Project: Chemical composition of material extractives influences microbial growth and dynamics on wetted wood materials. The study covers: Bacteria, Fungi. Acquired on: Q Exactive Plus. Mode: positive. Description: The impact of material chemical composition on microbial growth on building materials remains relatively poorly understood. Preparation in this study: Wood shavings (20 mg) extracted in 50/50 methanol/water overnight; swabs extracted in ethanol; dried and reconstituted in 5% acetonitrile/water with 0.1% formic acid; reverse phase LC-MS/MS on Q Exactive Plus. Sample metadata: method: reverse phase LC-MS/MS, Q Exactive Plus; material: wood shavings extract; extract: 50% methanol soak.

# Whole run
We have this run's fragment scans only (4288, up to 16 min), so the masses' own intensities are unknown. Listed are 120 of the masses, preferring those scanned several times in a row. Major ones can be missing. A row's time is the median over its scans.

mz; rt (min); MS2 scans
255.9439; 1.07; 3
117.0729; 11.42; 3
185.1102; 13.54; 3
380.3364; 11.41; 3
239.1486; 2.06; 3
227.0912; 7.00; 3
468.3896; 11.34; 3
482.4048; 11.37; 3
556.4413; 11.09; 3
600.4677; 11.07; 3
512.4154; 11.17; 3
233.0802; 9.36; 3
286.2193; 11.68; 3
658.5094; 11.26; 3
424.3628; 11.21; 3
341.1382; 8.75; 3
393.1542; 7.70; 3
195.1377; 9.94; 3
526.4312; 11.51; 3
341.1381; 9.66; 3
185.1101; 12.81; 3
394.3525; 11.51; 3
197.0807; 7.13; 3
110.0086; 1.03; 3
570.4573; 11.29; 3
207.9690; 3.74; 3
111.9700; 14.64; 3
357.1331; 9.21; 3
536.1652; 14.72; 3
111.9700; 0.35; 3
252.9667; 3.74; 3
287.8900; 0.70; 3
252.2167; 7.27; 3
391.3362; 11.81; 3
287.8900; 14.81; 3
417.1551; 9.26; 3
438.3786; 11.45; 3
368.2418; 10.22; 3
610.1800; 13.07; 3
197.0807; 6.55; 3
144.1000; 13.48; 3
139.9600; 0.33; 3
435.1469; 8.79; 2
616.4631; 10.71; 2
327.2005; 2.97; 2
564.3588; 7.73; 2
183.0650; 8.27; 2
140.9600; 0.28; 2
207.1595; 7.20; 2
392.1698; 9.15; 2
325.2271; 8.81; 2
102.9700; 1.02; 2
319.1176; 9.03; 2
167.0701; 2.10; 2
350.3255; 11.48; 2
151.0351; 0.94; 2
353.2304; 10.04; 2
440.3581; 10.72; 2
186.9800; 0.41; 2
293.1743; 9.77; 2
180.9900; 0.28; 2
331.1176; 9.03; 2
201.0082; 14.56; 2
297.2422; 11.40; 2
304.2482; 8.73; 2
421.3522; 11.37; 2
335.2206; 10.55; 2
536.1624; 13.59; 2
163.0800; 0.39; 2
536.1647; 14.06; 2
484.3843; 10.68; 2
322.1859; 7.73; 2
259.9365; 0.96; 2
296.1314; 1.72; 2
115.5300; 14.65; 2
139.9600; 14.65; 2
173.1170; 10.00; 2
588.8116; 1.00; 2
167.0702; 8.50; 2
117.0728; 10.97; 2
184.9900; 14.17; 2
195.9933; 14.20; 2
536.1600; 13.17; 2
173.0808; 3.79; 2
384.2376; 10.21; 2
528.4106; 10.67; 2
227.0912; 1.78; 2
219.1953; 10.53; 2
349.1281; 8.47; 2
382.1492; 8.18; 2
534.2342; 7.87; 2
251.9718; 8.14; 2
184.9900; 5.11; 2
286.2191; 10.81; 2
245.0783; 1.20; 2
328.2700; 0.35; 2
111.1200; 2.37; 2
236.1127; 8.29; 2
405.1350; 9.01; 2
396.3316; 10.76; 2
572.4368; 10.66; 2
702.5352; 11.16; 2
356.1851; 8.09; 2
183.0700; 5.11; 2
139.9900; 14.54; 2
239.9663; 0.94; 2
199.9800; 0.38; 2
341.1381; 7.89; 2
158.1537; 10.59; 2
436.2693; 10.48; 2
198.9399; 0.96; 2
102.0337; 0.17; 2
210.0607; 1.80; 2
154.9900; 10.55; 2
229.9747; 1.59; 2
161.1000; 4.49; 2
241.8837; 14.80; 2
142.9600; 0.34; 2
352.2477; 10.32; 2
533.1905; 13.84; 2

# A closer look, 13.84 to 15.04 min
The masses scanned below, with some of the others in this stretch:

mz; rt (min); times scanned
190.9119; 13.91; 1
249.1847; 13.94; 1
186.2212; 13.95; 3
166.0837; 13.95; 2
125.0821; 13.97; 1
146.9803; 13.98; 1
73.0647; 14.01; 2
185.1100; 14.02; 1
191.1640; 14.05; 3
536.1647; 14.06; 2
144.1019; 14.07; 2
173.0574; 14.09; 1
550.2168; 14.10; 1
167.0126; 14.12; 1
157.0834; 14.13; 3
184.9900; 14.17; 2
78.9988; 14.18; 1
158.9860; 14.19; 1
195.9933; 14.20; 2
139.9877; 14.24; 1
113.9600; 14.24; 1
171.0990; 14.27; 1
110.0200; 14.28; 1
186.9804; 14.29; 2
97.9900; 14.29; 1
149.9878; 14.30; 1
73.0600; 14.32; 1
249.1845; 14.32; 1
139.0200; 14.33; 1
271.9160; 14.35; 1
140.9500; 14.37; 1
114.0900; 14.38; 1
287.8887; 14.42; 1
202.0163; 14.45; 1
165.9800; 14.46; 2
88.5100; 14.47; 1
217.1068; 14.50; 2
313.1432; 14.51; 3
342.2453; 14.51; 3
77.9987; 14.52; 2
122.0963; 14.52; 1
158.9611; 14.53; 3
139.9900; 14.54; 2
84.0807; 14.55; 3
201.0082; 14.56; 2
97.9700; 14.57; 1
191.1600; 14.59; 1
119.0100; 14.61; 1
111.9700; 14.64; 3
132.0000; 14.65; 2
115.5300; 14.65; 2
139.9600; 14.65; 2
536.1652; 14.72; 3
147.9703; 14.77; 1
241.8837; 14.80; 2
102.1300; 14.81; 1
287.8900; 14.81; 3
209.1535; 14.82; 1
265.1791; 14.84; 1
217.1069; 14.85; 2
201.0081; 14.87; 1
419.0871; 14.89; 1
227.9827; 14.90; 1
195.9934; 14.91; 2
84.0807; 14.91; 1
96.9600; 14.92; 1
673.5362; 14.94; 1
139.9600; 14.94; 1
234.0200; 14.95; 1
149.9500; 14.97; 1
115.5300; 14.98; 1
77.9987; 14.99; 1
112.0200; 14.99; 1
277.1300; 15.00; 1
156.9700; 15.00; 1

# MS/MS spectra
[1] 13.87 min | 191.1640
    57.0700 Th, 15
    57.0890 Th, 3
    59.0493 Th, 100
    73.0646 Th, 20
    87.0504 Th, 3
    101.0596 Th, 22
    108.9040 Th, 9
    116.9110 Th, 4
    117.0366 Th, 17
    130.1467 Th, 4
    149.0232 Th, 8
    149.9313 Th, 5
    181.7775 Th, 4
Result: Ion C10H23O3+, likely [M+H]+ of C10H22O3; structure open. Likely class: Organooxygen compounds.
Chance of each structure for C10H22O3 [M+H]+:
- 0.17 1-(1-butoxypropan-2-yloxy)propan-2-ol, CCCCOCC(C)OCC(C)O
- 0.03 3-(3-butoxypropoxy)propan-1-ol, CCCCOCCCOCCCO (in silico)
- 0.80 other

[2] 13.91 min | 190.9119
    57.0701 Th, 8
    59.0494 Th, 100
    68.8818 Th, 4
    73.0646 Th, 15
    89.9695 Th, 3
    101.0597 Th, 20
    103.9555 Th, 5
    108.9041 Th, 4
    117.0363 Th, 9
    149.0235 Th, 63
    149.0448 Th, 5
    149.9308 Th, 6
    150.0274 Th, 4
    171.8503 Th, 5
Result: No formula scored well. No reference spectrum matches.

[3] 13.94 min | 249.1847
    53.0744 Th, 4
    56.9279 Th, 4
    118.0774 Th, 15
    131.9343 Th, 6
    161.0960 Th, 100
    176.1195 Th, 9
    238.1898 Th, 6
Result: The ion is C16H25O2+. Possibly formed in the source.

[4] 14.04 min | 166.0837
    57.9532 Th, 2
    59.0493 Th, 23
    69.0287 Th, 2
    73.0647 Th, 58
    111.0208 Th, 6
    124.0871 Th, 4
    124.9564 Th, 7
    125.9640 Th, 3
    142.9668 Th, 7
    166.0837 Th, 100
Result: Ion C7H13NNaO2+, likely [M+Na]+ of C7H13NO2; structure open. Another ion of the same compound would help confirm this.

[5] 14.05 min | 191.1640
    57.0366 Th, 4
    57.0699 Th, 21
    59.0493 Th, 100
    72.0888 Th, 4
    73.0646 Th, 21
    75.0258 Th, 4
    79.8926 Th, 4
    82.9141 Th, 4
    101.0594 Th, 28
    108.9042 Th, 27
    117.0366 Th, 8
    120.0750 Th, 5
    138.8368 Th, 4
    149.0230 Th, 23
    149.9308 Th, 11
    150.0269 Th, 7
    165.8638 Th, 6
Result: Ion C10H23O3+, likely [M+H]+ of C10H22O3; structure open. Likely class: Organooxygen compounds.
Chance of each structure for C10H22O3 [M+H]+:
- 0.17 1-(1-butoxypropan-2-yloxy)propan-2-ol, CCCCOCC(C)OCC(C)O
- 0.03 3-(3-butoxypropoxy)propan-1-ol, CCCCOCCCOCCCO (in silico)
- 0.80 other

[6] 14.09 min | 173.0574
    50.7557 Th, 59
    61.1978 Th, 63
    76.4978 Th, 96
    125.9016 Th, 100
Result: Tentative composition C6H14KO3+. Another ion of the same compound would help confirm this.

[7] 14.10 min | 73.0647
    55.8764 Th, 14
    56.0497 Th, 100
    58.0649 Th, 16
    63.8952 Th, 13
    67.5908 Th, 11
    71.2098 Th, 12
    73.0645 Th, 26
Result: Ion C4H9O+, likely [M+H]+ of C4H8O; structure open. Much of the strong signal is not assigned to this ion.

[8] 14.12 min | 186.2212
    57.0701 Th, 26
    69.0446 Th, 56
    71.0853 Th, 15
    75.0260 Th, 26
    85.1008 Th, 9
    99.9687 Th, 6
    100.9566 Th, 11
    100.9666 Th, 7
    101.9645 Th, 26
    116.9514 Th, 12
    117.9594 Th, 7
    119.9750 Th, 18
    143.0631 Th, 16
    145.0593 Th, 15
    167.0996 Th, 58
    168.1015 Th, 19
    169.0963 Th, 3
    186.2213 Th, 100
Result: Fragment formulas: 85.1008 C6H13+, 71.0853 C5H11+, 57.0701 C4H9+. Tentative composition C12H28N+. Much of the strong signal is not assigned to this ion.

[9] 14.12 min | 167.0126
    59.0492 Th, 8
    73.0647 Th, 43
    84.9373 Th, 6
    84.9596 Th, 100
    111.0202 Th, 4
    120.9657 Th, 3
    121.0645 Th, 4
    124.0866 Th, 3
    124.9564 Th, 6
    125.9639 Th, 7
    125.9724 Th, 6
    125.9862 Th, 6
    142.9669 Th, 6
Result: Likely inorganic or metal-containing ion.

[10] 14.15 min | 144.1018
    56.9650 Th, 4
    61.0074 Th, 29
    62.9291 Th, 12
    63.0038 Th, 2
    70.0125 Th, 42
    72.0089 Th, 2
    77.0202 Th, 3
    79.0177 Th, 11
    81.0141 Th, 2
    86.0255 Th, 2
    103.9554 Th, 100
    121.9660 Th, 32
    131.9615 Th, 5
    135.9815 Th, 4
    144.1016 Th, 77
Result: Tentative composition C7H14NO2+. Much of the strong signal is not assigned to this ion.

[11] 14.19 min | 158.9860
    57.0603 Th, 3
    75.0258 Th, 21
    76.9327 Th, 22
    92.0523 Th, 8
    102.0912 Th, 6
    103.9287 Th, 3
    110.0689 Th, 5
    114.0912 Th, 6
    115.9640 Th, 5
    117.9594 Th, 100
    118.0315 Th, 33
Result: Likely inorganic or metal-containing ion.

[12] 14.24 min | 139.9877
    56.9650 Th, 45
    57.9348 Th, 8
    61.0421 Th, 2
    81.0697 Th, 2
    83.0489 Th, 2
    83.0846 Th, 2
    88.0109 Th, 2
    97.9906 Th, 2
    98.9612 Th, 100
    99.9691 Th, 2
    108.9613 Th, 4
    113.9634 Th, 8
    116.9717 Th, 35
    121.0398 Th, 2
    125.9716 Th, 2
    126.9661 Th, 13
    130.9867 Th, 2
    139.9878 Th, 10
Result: Likely inorganic or metal-containing ion.

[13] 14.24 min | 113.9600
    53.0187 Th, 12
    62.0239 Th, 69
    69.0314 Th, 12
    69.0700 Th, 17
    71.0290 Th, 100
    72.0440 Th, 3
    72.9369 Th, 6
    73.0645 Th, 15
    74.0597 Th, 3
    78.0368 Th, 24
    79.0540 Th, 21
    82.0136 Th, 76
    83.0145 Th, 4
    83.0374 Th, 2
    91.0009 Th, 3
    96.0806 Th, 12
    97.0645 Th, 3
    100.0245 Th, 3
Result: No formula scored well. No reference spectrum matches.

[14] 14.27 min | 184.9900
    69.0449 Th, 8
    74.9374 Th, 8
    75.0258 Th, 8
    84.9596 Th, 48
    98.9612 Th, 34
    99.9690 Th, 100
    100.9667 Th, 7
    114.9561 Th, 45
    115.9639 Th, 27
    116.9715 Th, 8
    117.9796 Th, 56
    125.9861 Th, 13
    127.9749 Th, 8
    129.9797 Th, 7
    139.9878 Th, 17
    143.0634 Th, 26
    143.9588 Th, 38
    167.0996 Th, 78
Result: Likely inorganic or metal-containing ion.

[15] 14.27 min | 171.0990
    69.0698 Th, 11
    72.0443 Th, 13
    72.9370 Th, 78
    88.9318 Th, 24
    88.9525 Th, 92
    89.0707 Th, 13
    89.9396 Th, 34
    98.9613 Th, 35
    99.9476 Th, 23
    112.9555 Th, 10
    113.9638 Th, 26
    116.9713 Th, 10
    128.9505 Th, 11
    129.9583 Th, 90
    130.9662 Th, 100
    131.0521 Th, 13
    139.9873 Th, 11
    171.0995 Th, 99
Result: The ion is C7H16NaO3+. Another ion of the same compound would help confirm this. Much of the strong signal is not assigned to this ion.

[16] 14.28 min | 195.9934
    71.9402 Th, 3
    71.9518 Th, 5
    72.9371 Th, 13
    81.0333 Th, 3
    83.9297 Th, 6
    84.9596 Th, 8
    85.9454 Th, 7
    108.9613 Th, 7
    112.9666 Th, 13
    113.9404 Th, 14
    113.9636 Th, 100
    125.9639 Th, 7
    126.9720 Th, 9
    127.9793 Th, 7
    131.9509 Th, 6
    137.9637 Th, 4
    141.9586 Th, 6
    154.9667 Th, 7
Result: Likely inorganic or metal-containing ion.

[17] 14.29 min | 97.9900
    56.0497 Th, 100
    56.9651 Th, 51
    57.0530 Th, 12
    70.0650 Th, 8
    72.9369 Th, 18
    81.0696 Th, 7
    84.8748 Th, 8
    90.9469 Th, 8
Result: Likely inorganic or metal-containing ion. This scan alone may not settle the call.

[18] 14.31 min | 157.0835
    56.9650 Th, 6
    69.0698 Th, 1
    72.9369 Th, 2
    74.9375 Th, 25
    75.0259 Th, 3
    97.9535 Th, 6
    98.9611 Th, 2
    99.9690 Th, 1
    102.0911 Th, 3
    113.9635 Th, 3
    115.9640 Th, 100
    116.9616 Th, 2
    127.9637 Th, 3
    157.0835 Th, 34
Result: The ion is C6H14NaO3+. Another ion of the same compound would help confirm this. Much of the strong signal is not assigned to this ion.

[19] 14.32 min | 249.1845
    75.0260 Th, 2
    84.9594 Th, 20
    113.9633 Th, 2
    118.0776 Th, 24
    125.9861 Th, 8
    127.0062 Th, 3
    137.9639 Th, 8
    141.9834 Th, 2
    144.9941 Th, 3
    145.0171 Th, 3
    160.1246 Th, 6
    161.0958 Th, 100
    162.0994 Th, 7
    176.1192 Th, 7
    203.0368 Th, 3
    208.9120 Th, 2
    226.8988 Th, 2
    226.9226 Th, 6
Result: The ion is C16H25O2+. Possibly formed in the source.

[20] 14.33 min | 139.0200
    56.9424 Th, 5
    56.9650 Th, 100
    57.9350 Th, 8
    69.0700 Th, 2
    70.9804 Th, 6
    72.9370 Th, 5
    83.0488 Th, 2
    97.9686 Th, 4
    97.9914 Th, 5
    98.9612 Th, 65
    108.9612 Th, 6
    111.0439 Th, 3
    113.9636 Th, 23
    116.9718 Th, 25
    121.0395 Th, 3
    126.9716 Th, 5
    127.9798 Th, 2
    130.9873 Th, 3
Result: Likely inorganic or metal-containing ion.

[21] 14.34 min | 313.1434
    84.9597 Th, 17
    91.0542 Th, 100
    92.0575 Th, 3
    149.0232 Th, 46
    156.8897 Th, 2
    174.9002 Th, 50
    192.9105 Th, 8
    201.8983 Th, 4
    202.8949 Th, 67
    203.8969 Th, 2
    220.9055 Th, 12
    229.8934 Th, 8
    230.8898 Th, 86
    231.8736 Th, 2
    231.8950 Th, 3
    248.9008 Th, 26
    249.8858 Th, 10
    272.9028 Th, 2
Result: Tentatively Benzyl butyl phthalate, CCCCOC(=O)c1ccccc1C(=O)OCc1ccccc1 or a related isomer (C19H20O4, [M+H]+). Much of the strong signal is not assigned to this ion.

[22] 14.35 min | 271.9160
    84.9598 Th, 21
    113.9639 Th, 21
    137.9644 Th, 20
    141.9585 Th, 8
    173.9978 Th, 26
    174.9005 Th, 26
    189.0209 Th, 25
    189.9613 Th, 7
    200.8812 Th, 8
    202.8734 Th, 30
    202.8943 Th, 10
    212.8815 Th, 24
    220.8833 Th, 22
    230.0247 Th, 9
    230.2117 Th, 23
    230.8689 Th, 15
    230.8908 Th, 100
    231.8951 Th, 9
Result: Likely inorganic or metal-containing ion.

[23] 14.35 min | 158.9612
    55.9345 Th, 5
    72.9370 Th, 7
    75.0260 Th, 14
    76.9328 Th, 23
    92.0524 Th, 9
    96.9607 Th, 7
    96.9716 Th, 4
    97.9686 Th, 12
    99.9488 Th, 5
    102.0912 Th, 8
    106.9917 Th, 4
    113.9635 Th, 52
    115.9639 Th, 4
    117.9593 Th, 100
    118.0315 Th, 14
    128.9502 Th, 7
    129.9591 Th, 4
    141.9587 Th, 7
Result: Likely inorganic or metal-containing ion.

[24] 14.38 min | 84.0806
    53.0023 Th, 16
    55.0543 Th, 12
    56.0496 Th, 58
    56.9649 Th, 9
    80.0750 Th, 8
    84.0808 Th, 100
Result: Fragment formulas: 56.0496 C3H6N+, 55.0543 C4H7+. The ion is C5H10N+.
Chance of each structure for C5H9N [M+H]+:
- 0.16 Pentanenitrile, CCCCC#N
- 0.04 2-ethenylazetidine, C=CC1CCN1
- 0.04 2-Methylbutyronitrile, CCC(C)C#N
- 0.04 1-methyl-1-azaspiro[2.2]pentane, CN1CC12CC2
- 0.04 Tetrahydropyridine, C1=CNCCC1
- 0.68 other

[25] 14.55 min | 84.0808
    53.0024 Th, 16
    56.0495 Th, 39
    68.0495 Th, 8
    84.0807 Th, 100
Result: Assigned product ions: 68.0495 C4H6N+, 56.0495 C3H6N+. The ion is C5H10N+.
Chance of each structure for C5H11NO [M+H-H2O]+:
- 0.28 N-Butylformamide, CCCCNC=O
- 0.10 Isovaleramide, CC(C)CC(N)=O
- 0.06 N-Isobutylformamide, CC(C)CNC=O
- 0.05 N-propylacetamide, CCCNC(C)=O
- 0.05 Pentanamide, CCCCC(N)=O
- 0.46 other

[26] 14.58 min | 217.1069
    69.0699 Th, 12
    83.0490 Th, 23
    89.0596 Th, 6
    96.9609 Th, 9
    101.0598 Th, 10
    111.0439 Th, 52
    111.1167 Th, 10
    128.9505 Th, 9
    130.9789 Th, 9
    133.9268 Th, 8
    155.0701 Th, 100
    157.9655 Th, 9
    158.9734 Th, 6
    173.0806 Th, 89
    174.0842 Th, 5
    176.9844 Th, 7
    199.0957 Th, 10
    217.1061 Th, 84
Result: Assigned ions: 173.0806 C8H13O4+, 155.0701 C8H11O3+, 111.0439 C6H7O2+, 101.0598 C5H9O2+, 83.0490 C5H7O+, 69.0699 C5H9+. The ion is C10H17O5+.

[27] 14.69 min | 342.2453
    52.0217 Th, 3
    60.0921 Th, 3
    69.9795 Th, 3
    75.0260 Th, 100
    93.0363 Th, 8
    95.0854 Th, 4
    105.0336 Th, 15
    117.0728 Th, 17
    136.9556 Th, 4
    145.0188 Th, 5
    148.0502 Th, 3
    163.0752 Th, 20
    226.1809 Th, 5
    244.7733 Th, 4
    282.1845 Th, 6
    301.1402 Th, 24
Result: Tentative formulas, best first: C19H36NO2S+, score 0.65. The first would be C19H35NO2S as [M+H]+. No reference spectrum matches.

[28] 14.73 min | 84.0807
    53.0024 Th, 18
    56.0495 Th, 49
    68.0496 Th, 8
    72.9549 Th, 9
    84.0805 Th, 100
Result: The ion is C5H10N+.
Chance of each structure for C5H11NO [M+H-H2O]+:
- 0.28 N-Butylformamide, CCCCNC=O
- 0.10 Isovaleramide, CC(C)CC(N)=O
- 0.06 N-Isobutylformamide, CC(C)CNC=O
- 0.05 N-propylacetamide, CCCNC(C)=O
- 0.05 Pentanamide, CCCCC(N)=O
- 0.46 other

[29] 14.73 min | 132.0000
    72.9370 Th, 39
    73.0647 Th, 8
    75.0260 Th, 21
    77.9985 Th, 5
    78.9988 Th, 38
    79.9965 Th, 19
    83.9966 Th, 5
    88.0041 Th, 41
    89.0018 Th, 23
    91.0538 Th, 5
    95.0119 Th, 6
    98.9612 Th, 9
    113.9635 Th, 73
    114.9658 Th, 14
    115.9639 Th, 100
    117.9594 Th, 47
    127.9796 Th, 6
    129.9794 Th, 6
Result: No formula scored well. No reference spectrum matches.

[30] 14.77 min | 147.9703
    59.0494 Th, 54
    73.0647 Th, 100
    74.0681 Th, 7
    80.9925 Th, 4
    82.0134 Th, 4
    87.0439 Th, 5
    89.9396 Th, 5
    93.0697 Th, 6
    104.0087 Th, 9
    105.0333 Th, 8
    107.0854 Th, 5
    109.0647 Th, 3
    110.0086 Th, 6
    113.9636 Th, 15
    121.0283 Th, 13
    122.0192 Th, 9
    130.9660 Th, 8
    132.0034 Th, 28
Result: No formula scored well. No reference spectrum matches.

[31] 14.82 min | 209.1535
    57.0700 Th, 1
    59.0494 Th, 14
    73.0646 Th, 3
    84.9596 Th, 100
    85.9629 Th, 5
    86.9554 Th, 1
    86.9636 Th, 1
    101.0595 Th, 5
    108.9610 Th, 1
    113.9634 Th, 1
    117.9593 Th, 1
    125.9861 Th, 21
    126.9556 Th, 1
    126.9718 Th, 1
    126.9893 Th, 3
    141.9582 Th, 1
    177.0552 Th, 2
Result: Tentative composition C13H21O2+. The call may need more than this one scan. Much of the strong signal is not assigned to this ion.

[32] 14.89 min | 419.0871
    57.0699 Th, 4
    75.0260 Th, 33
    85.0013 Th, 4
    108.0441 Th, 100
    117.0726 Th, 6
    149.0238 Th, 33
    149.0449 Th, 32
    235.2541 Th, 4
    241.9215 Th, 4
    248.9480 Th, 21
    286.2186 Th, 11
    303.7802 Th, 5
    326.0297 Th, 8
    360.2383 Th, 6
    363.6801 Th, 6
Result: Tentative formulas, best first: C17H20N2NaO7S+, score 0.10. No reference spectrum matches.

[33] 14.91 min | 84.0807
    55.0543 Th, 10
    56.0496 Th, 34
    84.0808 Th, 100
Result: Assigned ions: 56.0496 C3H6N+, 55.0543 C4H7+. The ion is C5H10N+.

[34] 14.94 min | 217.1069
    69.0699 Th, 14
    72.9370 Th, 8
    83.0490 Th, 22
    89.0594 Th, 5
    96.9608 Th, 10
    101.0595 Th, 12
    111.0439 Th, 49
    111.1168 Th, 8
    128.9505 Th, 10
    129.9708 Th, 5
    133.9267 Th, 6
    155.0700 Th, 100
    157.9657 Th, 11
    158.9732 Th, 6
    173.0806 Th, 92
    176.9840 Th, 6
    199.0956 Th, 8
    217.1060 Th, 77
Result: Fragment formulas: 173.0806 C8H13O4+, 155.0700 C8H11O3+, 111.0439 C6H7O2+, 83.0490 C5H7O+. The ion is C10H17O5+.

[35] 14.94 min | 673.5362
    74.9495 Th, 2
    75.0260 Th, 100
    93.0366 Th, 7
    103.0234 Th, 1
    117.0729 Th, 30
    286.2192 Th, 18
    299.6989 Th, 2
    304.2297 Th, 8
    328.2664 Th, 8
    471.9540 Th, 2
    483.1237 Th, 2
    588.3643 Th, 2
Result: Tentative formulas, best first: C41H73N2O3S+, score 0.31. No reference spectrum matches.

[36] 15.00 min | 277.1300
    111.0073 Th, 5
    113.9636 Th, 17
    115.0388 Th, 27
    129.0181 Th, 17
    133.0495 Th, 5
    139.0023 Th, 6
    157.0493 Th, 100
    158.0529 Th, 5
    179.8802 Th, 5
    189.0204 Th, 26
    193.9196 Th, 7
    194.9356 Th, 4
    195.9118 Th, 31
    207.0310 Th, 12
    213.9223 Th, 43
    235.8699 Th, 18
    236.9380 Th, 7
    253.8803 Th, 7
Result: Low-mass fragments fit 115.0388 C5H7O3+. No formula scored well. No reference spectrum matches.

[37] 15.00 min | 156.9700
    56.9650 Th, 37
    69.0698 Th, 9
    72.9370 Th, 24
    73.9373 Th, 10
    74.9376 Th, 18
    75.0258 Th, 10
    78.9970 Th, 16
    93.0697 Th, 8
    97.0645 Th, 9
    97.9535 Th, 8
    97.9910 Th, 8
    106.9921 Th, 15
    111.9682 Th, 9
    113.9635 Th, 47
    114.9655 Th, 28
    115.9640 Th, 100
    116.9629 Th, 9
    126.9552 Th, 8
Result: Neutral losses: HNCO to 113.9635. No formula scored well. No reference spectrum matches.

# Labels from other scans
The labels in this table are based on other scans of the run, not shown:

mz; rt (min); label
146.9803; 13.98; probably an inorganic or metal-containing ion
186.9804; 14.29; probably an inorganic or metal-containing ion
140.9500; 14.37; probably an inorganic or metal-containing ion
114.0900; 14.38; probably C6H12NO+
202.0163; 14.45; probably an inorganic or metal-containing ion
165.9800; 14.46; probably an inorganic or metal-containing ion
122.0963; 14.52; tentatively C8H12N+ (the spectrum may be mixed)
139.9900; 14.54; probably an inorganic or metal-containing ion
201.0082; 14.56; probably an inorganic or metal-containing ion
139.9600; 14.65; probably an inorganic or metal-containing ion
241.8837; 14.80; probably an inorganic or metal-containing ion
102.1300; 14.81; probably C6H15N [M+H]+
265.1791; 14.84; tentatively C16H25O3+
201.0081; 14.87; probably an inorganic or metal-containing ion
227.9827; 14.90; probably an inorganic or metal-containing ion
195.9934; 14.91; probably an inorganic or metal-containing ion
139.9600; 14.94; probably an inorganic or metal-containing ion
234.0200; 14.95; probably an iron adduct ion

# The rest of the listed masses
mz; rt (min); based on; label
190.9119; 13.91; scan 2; no label
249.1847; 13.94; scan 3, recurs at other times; C16H25O2+ (perhaps background, or a peak's tail)
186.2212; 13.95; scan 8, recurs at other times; tentatively C12H28N+ (the spectrum may be mixed) (perhaps background, or a peak's tail)
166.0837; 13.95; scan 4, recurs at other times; probably C7H13NO2 [M+Na]+ (perhaps background, or a peak's tail)
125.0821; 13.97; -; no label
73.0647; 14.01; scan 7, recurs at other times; probably C4H8O [M+H]+ (the spectrum may be mixed) (perhaps background, or a peak's tail)
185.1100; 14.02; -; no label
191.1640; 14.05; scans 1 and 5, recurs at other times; probably C10H22O3 [M+H]+ (perhaps background, or a peak's tail)
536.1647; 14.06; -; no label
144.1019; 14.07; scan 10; tentatively C7H14NO2+ (the spectrum may be mixed)
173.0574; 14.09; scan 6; tentatively C6H14KO3+
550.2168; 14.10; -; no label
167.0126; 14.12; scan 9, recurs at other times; probably an inorganic or metal-containing ion (perhaps background, or a peak's tail)
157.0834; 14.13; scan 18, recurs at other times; probably C6H14NaO3+ (the spectrum may be mixed) (perhaps background, or a peak's tail)
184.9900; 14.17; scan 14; probably an inorganic or metal-containing ion
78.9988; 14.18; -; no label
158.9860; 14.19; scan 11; probably an inorganic or metal-containing ion
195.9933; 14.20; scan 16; probably an inorganic or metal-containing ion
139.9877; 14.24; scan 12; probably an inorganic or metal-containing ion
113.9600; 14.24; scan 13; no label
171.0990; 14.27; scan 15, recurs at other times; probably C7H16NaO3+ (the spectrum may be mixed) (perhaps background, or a peak's tail)
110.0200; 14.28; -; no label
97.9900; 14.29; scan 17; probably an inorganic or metal-containing ion
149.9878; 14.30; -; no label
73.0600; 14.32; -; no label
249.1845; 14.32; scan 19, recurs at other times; C16H25O2+ (perhaps background, or a peak's tail)
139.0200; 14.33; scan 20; probably an inorganic or metal-containing ion
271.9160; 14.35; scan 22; probably an inorganic or metal-containing ion
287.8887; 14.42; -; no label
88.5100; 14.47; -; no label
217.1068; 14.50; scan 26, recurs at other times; C10H17O5+ (perhaps background, or a peak's tail)
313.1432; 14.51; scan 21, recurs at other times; tentatively Benzyl butyl phthalate or an isomer, C19H20O4 [M+H]+ (the spectrum may be mixed), usually a lab contaminant (perhaps background, or a peak's tail)
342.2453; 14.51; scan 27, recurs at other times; no label (perhaps background, or a peak's tail)
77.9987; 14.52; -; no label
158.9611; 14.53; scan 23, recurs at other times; probably an inorganic or metal-containing ion (perhaps background, or a peak's tail)
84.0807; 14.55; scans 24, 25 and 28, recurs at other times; C5H10N+ (perhaps background, or a peak's tail)
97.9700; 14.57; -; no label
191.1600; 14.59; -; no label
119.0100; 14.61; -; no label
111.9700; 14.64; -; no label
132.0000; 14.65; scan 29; no label
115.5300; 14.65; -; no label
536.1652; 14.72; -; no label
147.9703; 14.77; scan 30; no label
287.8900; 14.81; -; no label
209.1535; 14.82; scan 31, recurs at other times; tentatively C13H21O2+ (the spectrum may be mixed) (perhaps background, or a peak's tail)
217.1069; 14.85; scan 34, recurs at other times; C10H17O5+ (perhaps background, or a peak's tail)
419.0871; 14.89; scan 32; no label
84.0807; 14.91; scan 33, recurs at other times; C5H10N+ (perhaps background, or a peak's tail)
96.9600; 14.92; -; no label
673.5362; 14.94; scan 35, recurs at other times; no label (perhaps background, or a peak's tail)
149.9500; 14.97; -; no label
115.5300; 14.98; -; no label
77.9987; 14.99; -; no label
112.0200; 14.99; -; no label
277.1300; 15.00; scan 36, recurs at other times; no label (perhaps background, or a peak's tail)
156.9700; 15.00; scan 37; no label